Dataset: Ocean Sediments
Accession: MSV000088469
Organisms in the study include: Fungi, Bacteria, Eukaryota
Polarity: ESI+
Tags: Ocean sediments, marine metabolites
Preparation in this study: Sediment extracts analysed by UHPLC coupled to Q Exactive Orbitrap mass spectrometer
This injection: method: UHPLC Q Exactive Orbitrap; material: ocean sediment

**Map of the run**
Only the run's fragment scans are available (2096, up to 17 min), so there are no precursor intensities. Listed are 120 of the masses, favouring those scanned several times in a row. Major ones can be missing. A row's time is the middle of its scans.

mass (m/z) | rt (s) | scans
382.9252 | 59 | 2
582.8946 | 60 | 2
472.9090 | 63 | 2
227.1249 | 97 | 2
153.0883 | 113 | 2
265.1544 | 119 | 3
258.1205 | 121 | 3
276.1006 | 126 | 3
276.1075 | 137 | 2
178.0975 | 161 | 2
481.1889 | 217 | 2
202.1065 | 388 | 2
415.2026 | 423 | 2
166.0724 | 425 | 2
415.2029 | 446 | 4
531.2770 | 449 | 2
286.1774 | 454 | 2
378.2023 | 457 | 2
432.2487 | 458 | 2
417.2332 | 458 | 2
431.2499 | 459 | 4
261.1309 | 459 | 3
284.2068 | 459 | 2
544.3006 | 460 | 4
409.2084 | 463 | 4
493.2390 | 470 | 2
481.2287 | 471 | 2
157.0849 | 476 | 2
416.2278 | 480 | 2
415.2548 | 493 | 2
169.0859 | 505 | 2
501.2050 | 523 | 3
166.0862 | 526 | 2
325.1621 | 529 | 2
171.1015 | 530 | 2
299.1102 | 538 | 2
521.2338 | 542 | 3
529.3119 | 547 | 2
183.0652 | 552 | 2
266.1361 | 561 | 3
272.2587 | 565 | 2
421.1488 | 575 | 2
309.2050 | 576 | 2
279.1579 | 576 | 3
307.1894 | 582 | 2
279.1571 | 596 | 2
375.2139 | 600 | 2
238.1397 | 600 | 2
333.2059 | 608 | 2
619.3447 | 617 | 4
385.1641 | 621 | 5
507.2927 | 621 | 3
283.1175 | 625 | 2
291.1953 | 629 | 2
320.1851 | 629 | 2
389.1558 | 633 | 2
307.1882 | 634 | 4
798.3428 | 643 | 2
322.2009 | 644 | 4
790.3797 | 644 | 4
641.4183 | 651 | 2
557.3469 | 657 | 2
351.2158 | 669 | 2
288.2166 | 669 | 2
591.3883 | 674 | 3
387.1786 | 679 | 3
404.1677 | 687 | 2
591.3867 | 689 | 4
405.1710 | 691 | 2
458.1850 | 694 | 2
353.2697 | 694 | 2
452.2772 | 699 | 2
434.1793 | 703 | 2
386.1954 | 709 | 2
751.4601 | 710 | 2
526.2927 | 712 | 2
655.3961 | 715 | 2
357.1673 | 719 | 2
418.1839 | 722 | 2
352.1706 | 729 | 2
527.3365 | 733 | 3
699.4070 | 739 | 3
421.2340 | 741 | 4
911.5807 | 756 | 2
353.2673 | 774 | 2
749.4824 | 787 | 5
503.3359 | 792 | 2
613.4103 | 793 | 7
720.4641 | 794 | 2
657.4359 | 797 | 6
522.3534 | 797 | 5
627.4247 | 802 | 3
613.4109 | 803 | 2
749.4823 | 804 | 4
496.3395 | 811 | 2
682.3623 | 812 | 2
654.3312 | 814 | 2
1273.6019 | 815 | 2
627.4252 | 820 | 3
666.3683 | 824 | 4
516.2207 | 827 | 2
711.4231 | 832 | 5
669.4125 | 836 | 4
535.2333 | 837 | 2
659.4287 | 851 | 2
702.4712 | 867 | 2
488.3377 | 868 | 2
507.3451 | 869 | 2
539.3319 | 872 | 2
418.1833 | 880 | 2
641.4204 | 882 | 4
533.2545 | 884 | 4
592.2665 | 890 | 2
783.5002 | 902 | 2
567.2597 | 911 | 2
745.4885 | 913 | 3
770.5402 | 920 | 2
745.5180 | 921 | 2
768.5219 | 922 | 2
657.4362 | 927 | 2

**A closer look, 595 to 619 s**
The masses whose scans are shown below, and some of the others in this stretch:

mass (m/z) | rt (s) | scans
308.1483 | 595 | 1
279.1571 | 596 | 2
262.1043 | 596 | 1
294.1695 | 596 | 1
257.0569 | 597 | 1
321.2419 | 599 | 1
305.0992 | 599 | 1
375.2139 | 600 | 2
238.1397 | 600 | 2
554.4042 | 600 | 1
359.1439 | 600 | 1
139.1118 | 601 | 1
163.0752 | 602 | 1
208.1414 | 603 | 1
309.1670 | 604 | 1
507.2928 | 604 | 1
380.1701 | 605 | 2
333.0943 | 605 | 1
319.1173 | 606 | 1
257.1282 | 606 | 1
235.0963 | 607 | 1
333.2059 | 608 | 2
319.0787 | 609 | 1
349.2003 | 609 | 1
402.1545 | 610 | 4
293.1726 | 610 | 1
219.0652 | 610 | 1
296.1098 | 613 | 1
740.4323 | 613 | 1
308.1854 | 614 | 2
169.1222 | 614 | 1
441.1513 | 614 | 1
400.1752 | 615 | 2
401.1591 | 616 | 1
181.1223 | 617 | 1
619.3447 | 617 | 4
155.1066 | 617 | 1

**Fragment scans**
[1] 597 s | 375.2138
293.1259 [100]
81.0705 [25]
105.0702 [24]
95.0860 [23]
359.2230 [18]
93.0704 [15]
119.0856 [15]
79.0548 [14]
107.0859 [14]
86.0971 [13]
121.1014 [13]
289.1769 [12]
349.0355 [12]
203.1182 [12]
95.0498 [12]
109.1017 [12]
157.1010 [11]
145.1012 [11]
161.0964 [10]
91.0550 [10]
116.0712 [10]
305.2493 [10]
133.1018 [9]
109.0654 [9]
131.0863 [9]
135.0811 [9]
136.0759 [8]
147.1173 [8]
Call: Small ions: 119.0856 C9H11+, 105.0702 C8H9+, 95.0860 C7H11+, 93.0704 C7H9+, 81.0705 C6H9+. No formula scored well. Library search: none.

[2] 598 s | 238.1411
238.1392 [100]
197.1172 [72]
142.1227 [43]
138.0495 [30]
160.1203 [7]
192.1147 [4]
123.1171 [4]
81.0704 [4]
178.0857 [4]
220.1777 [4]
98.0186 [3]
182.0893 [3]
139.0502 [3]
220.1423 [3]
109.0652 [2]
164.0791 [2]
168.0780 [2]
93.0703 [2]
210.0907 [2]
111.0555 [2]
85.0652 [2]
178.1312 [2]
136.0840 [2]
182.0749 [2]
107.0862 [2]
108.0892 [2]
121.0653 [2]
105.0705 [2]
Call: Small ions: 142.1227 C8H16NO+, 123.1171 C9H15+, 81.0704 C6H9+. No formula scored well. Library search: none.

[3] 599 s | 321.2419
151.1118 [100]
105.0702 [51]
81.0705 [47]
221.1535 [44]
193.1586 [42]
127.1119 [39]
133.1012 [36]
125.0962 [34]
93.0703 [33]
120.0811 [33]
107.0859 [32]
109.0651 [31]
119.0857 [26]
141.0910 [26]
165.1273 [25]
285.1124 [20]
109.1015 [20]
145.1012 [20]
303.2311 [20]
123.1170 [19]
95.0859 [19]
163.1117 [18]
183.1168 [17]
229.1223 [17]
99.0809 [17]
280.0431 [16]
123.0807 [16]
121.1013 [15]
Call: Formula only (level 4): ion C20H33O3+; adduct uncertain.

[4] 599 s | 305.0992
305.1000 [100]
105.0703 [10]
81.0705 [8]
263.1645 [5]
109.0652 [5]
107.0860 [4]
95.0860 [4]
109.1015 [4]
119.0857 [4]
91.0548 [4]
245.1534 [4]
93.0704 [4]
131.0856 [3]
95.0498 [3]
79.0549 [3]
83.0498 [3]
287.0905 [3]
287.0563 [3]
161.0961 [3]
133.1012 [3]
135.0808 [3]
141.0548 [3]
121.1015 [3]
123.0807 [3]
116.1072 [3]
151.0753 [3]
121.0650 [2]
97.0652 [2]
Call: Mass differences fit H2O to 287.0905. Tentative composition C14H18NaO6+.

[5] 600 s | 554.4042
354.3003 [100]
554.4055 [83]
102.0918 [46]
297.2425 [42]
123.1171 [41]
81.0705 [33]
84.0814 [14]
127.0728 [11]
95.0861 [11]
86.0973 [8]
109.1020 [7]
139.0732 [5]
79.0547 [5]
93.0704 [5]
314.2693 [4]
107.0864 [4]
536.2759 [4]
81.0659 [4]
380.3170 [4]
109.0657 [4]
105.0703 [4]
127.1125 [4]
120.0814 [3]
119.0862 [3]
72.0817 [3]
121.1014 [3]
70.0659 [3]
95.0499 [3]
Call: Small ions: 123.1171 C9H15+, 102.0918 C5H12NO+, 95.0861 C7H11+, 84.0814 C5H10N+, 81.0705 C6H9+. Ranked ion formulas (unconfirmed): C31H56NO7+, score 0.52. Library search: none.

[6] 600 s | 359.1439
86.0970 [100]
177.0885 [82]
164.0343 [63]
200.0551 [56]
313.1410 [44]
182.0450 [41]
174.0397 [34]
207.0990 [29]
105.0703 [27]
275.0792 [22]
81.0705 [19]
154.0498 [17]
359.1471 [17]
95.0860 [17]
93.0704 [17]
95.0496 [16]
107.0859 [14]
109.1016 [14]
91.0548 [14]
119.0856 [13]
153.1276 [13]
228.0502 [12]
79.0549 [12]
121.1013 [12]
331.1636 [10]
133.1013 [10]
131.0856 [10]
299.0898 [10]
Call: C15H23N2O8+; most likely C15H22N2O8 as [M+H]+. No structure assigned.

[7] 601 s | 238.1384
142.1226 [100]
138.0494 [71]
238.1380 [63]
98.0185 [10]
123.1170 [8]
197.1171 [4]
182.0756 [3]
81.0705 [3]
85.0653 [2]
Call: Small ions: 123.1170 C9H15+. No formula scored well. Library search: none.

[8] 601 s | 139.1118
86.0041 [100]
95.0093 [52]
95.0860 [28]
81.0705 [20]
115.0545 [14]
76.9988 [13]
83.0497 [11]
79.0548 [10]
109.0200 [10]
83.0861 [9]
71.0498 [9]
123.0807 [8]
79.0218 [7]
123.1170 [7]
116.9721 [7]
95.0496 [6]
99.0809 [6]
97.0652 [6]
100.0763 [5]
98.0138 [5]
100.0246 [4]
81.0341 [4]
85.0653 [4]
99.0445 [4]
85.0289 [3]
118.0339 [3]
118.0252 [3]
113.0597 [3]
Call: Mass differences fit C4H8 to 83.0497. Ion formula C9H15O+; adduct and structure open. Some main peaks are unassigned, so the spectrum may be mixed.

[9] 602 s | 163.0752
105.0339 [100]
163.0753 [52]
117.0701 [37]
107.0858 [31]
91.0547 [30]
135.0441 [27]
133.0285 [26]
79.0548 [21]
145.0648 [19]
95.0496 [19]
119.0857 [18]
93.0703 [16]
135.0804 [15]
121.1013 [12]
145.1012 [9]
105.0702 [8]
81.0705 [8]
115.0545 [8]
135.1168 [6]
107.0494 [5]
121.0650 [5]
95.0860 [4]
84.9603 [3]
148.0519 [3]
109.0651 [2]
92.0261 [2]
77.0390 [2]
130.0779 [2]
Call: Ion formula C10H11O2+; adduct and structure open.

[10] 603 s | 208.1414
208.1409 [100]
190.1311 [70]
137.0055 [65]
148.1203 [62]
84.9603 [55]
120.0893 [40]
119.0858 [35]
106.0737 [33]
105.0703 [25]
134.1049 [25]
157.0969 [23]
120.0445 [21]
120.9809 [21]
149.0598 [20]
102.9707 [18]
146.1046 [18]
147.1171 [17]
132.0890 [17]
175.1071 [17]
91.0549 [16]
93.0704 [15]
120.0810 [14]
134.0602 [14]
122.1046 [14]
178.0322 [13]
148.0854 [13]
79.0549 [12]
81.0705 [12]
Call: Mass differences fit H2O to 190.1311, C2H4O2 to 148.1203. Small ions: 81.0705 C6H9+. No formula scored well. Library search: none.

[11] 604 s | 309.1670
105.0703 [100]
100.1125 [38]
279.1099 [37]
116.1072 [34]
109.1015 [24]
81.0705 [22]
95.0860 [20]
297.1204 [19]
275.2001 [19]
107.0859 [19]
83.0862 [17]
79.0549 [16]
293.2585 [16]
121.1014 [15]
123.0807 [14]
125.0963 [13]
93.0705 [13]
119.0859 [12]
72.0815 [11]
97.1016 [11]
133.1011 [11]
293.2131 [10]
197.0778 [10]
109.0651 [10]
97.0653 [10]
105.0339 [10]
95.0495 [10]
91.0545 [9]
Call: Tentative composition C15H26NaO5+. The call may need more than this one scan.

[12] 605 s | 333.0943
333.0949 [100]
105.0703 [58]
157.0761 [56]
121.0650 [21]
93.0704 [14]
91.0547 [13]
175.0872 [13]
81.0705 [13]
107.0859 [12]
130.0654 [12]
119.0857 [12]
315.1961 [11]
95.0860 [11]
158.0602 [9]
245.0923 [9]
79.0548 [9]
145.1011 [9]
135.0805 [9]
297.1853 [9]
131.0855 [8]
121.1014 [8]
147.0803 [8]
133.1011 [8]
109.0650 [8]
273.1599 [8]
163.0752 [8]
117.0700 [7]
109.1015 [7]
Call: Tentative composition C15H18NaO7+.

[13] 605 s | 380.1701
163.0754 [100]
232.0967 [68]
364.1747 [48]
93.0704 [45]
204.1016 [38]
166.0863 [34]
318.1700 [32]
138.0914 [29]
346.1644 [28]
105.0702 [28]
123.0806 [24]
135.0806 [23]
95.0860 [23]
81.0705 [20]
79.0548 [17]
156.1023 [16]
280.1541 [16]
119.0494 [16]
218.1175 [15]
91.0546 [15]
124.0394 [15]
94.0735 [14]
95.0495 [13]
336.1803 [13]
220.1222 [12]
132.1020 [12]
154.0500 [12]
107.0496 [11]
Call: Ion formula C19H26NO7+; adduct and structure open.

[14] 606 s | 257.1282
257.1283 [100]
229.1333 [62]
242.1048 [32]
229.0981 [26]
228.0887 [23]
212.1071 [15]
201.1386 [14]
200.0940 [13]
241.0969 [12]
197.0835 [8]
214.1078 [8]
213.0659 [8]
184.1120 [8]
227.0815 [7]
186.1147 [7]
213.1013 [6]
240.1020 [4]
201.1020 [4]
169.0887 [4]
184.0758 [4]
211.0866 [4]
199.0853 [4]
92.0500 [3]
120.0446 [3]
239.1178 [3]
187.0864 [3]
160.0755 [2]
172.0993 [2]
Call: Ion formula C15H17N2O2+; adduct and structure open.

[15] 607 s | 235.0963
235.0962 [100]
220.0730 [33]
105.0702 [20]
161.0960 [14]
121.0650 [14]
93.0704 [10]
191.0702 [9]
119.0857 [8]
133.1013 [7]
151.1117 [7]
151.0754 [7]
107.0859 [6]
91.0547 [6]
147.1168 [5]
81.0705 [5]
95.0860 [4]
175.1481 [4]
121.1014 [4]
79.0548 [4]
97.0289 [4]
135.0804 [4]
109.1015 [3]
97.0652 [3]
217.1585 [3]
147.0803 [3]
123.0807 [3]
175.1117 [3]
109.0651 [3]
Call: Ion formula C13H15O4+; adduct and structure open.

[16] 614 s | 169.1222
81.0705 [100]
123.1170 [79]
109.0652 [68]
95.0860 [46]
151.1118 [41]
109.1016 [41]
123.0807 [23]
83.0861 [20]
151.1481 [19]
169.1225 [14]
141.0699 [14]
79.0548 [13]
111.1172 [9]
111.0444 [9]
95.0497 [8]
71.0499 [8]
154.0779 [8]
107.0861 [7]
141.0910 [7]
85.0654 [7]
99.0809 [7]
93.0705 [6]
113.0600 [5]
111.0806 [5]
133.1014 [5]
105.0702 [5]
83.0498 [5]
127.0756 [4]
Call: C10H17O2+; most likely C10H16O2 as [M+H]+. No structure assigned.
Candidates for C10H16O2 [M+H]+, with the chance of each: Chrysanthemic acid, CC(C)=CC1C(C(=O)O)C1(C)C: 5%; CC1COC(=O)C2C(C)CCC12: 5%; none of these: 90%

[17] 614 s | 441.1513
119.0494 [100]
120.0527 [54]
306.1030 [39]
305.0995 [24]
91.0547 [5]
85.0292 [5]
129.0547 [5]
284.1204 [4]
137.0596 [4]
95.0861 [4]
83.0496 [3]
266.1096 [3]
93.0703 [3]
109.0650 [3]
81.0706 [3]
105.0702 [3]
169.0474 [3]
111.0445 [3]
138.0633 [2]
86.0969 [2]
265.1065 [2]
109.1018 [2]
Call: C22H26NaO8+; most likely C22H26O8 as [M+Na]+. No structure assigned. Likely class: Benzene and substituted derivatives.

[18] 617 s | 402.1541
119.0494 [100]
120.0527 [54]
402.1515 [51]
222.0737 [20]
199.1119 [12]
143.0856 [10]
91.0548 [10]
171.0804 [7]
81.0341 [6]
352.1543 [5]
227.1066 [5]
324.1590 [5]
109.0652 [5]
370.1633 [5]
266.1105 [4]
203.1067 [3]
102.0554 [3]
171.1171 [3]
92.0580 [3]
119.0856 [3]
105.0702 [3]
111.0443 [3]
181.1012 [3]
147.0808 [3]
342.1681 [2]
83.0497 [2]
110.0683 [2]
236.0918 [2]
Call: Small ions: 171.0804 C12H11O+, 143.0856 C11H11+, 91.0548 C7H7+, 81.0341 C5H5O+. No formula scored well. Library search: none.

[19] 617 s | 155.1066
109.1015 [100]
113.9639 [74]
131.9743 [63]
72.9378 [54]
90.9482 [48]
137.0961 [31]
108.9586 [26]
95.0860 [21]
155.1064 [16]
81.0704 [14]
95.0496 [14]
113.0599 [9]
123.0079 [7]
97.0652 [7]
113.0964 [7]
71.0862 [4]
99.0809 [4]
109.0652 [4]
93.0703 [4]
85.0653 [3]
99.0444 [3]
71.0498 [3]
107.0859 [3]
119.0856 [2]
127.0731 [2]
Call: Mass differences fit H2O to 137.0961, CH2O2 to 109.1015, C2H4O2 to 95.0860. C9H15O2+; most likely C9H14O2 as [M+H]+. No structure assigned. Some main peaks are unassigned, so the spectrum may be mixed.

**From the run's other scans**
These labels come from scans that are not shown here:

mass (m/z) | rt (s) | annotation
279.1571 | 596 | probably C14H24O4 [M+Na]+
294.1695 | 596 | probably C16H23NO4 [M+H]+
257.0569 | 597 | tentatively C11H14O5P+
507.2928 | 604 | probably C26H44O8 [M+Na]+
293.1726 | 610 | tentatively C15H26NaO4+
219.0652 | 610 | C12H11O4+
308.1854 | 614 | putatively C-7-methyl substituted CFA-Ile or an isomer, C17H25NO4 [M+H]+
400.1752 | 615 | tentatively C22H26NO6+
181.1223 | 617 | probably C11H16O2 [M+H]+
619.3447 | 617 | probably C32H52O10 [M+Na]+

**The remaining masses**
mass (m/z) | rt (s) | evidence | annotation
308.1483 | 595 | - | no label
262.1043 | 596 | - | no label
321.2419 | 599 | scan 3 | C20H33O3+
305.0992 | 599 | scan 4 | tentatively C14H18NaO6+
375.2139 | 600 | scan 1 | no label
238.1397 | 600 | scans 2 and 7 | no label
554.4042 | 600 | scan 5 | no label
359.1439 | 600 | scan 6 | probably C15H22N2O8 [M+H]+
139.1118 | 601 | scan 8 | probably C9H15O+ (the spectrum may be mixed)
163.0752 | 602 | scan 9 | C10H11O2+
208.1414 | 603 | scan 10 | no label
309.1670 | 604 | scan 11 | tentatively C15H26NaO5+
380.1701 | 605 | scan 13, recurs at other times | C19H26NO7+ (perhaps background, or a peak's tail)
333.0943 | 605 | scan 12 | tentatively C15H18NaO7+
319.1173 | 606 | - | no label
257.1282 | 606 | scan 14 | C15H17N2O2+
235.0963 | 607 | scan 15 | C13H15O4+
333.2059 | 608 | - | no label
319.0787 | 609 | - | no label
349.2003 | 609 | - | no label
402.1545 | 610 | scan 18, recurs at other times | no label (perhaps background, or a peak's tail)
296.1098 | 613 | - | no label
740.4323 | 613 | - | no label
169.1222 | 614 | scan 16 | probably C10H16O2 [M+H]+
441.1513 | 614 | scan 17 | probably C22H26O8 [M+Na]+
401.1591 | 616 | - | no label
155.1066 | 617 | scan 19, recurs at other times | probably C9H14O2 [M+H]+ (the spectrum may be mixed) (perhaps background, or a peak's tail)